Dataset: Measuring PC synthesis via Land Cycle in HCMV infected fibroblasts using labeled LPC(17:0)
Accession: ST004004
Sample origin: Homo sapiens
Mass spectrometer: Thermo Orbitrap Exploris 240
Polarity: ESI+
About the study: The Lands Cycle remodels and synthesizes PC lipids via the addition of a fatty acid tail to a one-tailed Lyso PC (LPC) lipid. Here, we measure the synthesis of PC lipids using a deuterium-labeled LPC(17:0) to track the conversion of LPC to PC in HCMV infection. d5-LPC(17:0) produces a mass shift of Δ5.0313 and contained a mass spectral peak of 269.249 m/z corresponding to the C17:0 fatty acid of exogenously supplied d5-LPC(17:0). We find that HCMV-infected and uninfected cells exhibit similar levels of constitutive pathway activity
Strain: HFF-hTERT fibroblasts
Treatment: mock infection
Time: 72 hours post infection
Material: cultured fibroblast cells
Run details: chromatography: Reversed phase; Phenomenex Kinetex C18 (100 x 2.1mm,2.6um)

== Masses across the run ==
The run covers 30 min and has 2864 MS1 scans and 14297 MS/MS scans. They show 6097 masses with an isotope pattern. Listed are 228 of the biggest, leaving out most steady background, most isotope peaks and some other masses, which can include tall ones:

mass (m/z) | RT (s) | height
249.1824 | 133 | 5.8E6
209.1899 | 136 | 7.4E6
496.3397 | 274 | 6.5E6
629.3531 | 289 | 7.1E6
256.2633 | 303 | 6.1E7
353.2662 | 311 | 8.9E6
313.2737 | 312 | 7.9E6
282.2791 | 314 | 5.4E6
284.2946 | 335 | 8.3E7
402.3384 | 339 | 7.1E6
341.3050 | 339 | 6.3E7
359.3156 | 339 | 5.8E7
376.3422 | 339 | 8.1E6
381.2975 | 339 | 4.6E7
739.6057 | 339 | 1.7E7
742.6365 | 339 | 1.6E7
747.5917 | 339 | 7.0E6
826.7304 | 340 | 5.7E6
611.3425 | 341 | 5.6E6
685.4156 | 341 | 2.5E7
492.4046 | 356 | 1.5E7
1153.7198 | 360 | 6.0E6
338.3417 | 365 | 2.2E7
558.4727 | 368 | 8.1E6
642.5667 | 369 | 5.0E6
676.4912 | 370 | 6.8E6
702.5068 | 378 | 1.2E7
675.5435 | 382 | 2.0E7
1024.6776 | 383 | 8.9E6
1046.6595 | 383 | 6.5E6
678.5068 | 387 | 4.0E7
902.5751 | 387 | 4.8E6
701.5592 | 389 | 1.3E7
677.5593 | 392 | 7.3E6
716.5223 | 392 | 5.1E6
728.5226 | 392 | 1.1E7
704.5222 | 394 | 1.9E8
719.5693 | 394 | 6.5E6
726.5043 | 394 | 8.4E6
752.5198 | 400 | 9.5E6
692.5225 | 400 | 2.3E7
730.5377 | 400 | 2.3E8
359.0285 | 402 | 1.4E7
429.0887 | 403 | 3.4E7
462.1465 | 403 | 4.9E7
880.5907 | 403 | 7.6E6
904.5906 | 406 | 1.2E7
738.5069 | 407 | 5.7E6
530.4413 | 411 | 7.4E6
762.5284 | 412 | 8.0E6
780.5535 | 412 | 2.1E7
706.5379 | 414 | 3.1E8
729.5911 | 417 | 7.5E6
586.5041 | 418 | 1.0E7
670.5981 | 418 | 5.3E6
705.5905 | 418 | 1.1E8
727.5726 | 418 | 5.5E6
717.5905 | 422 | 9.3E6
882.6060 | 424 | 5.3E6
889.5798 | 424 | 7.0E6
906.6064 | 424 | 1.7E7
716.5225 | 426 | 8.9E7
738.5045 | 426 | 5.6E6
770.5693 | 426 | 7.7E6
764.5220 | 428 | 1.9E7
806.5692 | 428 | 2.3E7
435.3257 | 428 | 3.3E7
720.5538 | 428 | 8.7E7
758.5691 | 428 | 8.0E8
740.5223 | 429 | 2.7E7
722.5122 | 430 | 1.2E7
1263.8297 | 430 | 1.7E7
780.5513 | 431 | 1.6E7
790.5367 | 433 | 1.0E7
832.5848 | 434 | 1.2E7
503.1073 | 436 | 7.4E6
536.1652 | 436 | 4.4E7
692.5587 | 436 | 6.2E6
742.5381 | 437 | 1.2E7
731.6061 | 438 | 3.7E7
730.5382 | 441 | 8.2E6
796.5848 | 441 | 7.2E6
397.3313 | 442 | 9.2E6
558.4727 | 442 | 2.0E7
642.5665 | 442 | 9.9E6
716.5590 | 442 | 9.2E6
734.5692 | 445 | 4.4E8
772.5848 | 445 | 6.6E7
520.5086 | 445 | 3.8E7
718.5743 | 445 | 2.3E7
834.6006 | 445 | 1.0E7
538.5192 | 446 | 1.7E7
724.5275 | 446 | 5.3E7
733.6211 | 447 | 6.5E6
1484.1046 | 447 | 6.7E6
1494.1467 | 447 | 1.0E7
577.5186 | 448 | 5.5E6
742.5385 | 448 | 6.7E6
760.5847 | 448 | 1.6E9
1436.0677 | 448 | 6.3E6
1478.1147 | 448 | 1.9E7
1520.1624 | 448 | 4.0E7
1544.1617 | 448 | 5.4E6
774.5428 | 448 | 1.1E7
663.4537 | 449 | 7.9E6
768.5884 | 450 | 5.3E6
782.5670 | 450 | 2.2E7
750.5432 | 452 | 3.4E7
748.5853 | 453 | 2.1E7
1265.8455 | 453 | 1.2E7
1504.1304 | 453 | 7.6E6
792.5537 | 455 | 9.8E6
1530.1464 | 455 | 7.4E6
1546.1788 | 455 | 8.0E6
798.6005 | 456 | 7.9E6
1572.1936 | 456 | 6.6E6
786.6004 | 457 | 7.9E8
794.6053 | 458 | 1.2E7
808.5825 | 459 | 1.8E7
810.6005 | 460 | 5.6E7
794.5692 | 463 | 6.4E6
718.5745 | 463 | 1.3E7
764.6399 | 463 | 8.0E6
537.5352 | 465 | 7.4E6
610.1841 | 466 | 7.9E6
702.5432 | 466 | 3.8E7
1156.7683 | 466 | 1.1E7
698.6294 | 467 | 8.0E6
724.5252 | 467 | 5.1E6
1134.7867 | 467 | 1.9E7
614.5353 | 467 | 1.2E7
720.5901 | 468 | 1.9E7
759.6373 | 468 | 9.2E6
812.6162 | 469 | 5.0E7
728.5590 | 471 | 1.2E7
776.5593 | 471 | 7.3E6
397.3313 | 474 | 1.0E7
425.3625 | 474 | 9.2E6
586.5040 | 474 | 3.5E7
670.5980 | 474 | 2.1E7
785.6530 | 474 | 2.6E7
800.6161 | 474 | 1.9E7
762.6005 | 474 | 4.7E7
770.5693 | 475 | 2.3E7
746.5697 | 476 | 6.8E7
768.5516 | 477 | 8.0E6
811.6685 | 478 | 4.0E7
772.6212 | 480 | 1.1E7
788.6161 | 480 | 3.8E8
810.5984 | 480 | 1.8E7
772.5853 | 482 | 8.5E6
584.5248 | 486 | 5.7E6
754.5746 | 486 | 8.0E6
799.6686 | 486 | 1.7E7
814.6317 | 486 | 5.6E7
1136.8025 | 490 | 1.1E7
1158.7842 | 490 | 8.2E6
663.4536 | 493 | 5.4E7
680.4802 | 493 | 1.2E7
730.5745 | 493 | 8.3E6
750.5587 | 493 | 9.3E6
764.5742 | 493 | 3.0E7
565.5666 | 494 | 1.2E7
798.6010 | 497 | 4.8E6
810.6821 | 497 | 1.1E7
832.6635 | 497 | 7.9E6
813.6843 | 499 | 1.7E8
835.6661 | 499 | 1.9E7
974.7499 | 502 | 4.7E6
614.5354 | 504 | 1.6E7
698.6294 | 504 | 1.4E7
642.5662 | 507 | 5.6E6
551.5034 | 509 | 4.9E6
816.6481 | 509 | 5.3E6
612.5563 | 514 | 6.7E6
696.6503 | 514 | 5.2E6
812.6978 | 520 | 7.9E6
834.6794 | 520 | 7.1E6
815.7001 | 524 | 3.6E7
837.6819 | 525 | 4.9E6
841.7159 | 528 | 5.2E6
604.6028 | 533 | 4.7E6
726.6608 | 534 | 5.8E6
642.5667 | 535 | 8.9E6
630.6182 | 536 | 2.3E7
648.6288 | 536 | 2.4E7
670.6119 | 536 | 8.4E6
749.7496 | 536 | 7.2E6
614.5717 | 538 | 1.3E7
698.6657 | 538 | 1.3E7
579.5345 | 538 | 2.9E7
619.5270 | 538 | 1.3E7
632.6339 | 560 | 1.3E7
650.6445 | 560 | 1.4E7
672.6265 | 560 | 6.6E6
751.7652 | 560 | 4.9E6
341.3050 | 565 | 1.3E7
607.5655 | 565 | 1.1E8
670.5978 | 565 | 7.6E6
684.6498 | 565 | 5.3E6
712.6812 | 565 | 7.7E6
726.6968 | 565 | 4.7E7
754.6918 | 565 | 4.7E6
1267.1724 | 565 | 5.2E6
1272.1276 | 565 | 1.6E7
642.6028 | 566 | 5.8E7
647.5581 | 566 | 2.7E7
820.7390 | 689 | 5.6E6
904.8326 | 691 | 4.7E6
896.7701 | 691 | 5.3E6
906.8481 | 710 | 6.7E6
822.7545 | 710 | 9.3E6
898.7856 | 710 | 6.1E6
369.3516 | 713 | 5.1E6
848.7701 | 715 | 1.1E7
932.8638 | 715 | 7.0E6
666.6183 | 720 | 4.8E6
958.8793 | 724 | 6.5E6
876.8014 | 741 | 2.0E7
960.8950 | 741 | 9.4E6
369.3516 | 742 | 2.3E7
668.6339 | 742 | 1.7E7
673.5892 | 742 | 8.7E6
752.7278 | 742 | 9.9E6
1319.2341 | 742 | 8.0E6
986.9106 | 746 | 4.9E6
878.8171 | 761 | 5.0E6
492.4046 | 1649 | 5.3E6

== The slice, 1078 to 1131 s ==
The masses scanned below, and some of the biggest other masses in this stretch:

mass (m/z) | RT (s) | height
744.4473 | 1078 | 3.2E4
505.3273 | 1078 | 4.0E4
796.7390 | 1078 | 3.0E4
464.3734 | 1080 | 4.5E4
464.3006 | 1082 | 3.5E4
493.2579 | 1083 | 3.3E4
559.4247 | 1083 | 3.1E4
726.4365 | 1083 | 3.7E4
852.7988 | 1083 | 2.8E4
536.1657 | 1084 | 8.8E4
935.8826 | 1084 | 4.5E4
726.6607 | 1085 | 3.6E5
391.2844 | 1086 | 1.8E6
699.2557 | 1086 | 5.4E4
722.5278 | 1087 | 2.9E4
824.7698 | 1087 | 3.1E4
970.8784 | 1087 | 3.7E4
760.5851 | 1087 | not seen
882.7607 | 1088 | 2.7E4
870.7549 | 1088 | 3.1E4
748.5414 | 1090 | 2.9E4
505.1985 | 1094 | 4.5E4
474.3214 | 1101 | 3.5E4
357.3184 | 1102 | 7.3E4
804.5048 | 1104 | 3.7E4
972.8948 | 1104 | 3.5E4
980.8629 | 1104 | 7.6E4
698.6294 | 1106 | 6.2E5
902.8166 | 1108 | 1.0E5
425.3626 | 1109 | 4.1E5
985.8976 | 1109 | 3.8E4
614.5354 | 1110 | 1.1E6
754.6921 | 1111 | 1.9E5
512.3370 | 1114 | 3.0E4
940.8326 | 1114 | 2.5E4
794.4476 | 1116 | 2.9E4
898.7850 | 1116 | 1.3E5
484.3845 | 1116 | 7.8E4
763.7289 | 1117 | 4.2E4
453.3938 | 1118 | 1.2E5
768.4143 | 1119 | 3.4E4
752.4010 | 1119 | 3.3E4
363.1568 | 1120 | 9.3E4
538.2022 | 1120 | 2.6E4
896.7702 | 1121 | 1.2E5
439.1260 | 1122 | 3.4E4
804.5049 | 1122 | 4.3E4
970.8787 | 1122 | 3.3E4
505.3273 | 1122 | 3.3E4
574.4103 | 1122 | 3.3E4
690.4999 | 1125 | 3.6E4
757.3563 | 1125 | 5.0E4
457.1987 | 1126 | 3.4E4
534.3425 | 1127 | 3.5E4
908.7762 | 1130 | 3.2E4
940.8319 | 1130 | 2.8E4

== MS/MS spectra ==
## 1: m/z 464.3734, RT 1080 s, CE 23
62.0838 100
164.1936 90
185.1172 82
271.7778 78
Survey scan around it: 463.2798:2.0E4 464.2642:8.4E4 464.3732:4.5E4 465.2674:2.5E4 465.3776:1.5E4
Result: Ion formula probably C28H50NO4+. Much of the strong signal is not assigned to this ion. The spectrum may be mixed.

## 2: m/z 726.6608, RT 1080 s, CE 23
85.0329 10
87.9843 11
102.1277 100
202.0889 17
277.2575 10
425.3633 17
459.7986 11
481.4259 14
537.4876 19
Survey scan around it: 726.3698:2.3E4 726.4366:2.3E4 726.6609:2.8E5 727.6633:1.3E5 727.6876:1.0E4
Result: The ion is C44H88NO6+. Likely class: Glycerolipids.
Peak formulas, by exact mass: 425.3633 C26H49O4+ | 481.4259 C30H57O4+ | 537.4876 C34H65O4+

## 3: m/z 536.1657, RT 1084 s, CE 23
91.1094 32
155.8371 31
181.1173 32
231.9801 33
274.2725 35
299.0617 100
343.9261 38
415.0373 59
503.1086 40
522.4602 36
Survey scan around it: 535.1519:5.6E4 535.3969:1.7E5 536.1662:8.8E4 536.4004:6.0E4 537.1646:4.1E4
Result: Likely siloxane background ion. This scan alone may not settle the call. The spectrum may be mixed.

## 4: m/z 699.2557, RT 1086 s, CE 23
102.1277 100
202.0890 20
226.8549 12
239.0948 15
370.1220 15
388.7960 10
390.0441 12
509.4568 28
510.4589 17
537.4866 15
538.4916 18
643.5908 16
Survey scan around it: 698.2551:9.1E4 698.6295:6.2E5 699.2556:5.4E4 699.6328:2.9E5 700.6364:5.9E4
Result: Candidate ion formulas, none certain: C39H43N2O6S2+ 0.24. The spectrum may be mixed.

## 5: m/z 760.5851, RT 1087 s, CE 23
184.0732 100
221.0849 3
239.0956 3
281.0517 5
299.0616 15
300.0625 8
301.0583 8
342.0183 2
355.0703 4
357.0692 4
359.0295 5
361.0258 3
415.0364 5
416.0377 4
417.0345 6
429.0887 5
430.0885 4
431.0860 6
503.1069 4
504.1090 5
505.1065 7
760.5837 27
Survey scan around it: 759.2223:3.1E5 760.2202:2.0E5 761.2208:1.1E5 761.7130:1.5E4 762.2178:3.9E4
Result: Fragments are those of a phosphatidylcholine. Mass fits PC 34:1, C42H82NO8P, as [M+H]+.
Peak formulas, by exact mass: 184.0732 C5H15NO4P+ | 760.5837 C42H83NO8P+ precursor

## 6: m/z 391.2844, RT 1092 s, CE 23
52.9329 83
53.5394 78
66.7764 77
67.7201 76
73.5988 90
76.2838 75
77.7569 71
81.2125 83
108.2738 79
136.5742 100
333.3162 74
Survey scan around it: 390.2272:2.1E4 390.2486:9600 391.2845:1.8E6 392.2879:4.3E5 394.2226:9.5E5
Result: The ion is C24H39O4+. This ion alone may not settle the call. Much of the strong signal is not assigned to this ion.

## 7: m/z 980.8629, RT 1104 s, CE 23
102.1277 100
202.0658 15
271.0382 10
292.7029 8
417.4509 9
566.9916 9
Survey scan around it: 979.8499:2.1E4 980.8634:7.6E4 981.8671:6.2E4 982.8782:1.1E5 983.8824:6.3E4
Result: Ion formula probably C63H114NO6+.
Peak formulas, by exact mass: 202.0658 C15H8N+

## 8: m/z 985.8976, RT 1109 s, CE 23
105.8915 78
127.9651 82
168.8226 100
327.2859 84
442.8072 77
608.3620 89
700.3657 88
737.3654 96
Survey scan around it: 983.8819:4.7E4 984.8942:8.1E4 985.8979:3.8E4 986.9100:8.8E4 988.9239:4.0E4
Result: Ion formula probably C63H118NO6+. The selected precursor is its M+1 isotope peak.

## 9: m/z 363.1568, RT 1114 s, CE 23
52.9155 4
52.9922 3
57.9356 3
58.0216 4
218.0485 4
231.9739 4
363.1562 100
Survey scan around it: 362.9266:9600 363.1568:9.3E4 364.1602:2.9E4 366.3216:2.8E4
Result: The ion is C21H24NaO4+. This ion alone may not settle the call.

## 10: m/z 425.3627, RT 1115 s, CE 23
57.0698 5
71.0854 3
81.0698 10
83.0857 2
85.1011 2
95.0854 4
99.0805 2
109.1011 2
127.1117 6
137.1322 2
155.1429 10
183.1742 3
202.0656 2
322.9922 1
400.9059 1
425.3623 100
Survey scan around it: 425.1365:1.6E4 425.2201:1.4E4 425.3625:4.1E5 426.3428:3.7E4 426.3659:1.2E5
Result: The ion is C26H49O4+. Possibly formed in the source.
Peak formulas, by exact mass: 57.0698 C4H9+ | 71.0854 C5H11+ | 81.0698 C6H9+ | 83.0857 C6H11+ | 85.1011 C6H13+ | 95.0854 C7H11+ | 99.0805 C6H11O+ | 109.1011 C8H13+ | 127.1117 C8H15O+ | 137.1322 C10H17+ | 155.1429 C10H19O+ | 183.1742 C12H23O+ | 425.3623 C26H49O4+ precursor

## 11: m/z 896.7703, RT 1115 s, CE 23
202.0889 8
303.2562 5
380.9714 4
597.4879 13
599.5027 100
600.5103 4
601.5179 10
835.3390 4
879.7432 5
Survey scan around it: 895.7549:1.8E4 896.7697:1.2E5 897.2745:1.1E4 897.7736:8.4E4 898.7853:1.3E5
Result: Lipid: TG 54:6 (C57H98O6, [M+NH4]+).
Peak formulas, by exact mass: 597.4879 C39H65O4+ | 599.5027 C39H67O4+ | 601.5179 C39H69O4+ | 879.7432 C57H99O6+ (NH3 lost)

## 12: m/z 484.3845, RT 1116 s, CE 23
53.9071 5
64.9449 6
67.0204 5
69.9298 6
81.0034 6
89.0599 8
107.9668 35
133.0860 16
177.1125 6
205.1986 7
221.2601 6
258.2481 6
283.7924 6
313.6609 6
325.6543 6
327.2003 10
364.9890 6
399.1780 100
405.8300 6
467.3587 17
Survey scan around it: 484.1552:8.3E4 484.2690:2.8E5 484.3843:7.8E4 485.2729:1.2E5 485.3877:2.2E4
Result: C24H54NO8+; most likely C24H50O8 as [M+NH4]+. No structure assigned. The spectrum may be mixed.

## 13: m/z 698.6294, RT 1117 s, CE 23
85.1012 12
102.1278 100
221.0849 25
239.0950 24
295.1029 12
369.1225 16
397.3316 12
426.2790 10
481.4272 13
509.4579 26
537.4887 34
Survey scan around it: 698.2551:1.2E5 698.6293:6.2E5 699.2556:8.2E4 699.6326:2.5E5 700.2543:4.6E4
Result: The ion is C42H84NO6+. Likely class: Glycerolipids.
Peak formulas, by exact mass: 85.1012 C6H13+ | 397.3316 C24H45O4+ | 537.4887 C34H65O4+

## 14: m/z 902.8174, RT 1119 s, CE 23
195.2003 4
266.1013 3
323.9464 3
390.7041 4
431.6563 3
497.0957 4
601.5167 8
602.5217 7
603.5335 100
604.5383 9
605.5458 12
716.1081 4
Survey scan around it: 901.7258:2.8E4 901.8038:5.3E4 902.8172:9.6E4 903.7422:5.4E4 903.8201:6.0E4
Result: Level 3: TG 54:3 | C57H104O6 | [M+NH4]+.
Peak formulas, by exact mass: 603.5335 C39H71O4+

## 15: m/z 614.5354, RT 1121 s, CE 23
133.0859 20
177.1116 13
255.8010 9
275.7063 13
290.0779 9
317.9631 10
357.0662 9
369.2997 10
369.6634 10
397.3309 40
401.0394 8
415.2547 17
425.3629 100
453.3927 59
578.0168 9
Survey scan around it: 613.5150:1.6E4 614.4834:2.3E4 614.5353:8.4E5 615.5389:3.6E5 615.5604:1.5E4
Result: C36H72NO6+; most likely C36H68O6 as [M+NH4]+. No structure assigned. Likely class: Glycerolipids.
Peak formulas, by exact mass: 369.2997 C22H41O4+ | 397.3309 C24H45O4+ | 425.3629 C26H49O4+ | 453.3927 C28H53O4+

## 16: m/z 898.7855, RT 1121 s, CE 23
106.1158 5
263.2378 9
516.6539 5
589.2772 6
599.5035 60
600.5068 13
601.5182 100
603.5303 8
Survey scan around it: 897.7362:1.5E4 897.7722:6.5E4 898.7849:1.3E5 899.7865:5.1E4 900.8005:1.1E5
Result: triacylglycerol; TG 54:5; C57H100O6; [M+NH4]+.
Peak formulas, by exact mass: 263.2378 C18H31O+ | 599.5035 C39H67O4+ | 601.5182 C39H69O4+

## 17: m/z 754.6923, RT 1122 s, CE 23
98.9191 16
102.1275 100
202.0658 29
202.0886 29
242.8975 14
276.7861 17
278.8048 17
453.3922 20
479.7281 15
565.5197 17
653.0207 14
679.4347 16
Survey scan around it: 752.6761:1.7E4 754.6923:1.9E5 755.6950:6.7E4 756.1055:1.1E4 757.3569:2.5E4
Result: The ion is C46H92NO6+.

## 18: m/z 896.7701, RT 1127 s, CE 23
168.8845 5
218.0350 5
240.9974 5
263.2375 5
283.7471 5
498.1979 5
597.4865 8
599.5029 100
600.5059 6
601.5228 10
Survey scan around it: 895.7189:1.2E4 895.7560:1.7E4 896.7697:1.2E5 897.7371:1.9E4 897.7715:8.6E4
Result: Lipid: TG 54:6 (C57H98O6, [M+NH4]+).
Peak formulas, by exact mass: 263.2375 C18H31O+ | 597.4865 C39H65O4+ | 599.5029 C39H67O4+

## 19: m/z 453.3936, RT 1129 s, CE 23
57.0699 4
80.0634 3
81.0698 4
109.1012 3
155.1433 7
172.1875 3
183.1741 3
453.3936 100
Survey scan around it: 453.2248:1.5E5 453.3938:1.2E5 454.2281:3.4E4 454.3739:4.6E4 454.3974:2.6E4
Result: The ion is C28H53O4+. Possibly formed in the source.
Peak formulas, by exact mass: 57.0699 C4H9+ | 81.0698 C6H9+ | 109.1012 C8H13+ | 155.1433 C10H19O+ | 183.1741 C12H23O+ | 453.3936 C28H53O4+ precursor

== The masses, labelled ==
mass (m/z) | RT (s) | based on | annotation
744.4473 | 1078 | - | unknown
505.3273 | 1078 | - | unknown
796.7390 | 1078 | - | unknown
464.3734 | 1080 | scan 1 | tentatively C28H50NO4+ (the spectrum may be mixed)
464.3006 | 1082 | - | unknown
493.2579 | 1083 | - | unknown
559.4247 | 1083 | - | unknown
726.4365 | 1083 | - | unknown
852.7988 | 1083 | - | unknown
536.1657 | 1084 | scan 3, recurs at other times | probably a siloxane background ion (perhaps background, or a peak's tail)
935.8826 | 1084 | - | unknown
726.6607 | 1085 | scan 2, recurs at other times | C44H88NO6+ (perhaps background, or a peak's tail)
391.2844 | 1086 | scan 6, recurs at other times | probably C24H39O4+ (the spectrum may be mixed) (perhaps background, or a peak's tail)
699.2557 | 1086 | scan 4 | unknown
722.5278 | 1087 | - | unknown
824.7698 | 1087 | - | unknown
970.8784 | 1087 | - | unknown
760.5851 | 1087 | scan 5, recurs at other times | PC 34:1, C42H82NO8P [M+H]+ (not in the survey scan, so doubtful) (perhaps background, or a peak's tail)
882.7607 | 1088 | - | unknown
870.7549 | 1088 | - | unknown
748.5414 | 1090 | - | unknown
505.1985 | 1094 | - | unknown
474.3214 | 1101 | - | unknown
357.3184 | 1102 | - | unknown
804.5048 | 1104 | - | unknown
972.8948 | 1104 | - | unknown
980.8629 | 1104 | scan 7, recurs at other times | tentatively C63H114NO6+ (perhaps background, or a peak's tail)
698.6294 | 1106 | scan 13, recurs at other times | C42H84NO6+ (perhaps background, or a peak's tail)
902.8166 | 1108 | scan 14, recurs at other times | TG 54:3, C57H104O6 [M+NH4]+ (perhaps background, or a peak's tail)
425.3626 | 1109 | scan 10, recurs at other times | C26H49O4+ (perhaps background, or a peak's tail)
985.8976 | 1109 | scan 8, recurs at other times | perhaps an isotope peak of C63H118NO6+ (perhaps background, or a peak's tail)
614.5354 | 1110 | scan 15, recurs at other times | probably C36H68O6 [M+NH4]+ (perhaps background, or a peak's tail)
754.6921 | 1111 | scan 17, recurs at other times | probably C46H92NO6+ (perhaps background, or a peak's tail)
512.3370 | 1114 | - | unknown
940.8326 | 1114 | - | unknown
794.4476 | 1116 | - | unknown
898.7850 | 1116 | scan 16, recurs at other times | TG 54:5, C57H100O6 [M+NH4]+ (perhaps background, or a peak's tail)
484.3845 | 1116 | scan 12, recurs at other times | probably C24H50O8 [M+NH4]+ (the spectrum may be mixed) (perhaps background, or a peak's tail)
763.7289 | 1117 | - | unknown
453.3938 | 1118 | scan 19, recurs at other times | C28H53O4+ (perhaps background, or a peak's tail)
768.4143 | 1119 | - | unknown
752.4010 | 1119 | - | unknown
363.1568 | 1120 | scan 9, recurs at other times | probably C21H24NaO4+ (perhaps background, or a peak's tail)
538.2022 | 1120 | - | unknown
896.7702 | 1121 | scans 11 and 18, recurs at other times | TG 54:6, C57H98O6 [M+NH4]+ (perhaps background, or a peak's tail)
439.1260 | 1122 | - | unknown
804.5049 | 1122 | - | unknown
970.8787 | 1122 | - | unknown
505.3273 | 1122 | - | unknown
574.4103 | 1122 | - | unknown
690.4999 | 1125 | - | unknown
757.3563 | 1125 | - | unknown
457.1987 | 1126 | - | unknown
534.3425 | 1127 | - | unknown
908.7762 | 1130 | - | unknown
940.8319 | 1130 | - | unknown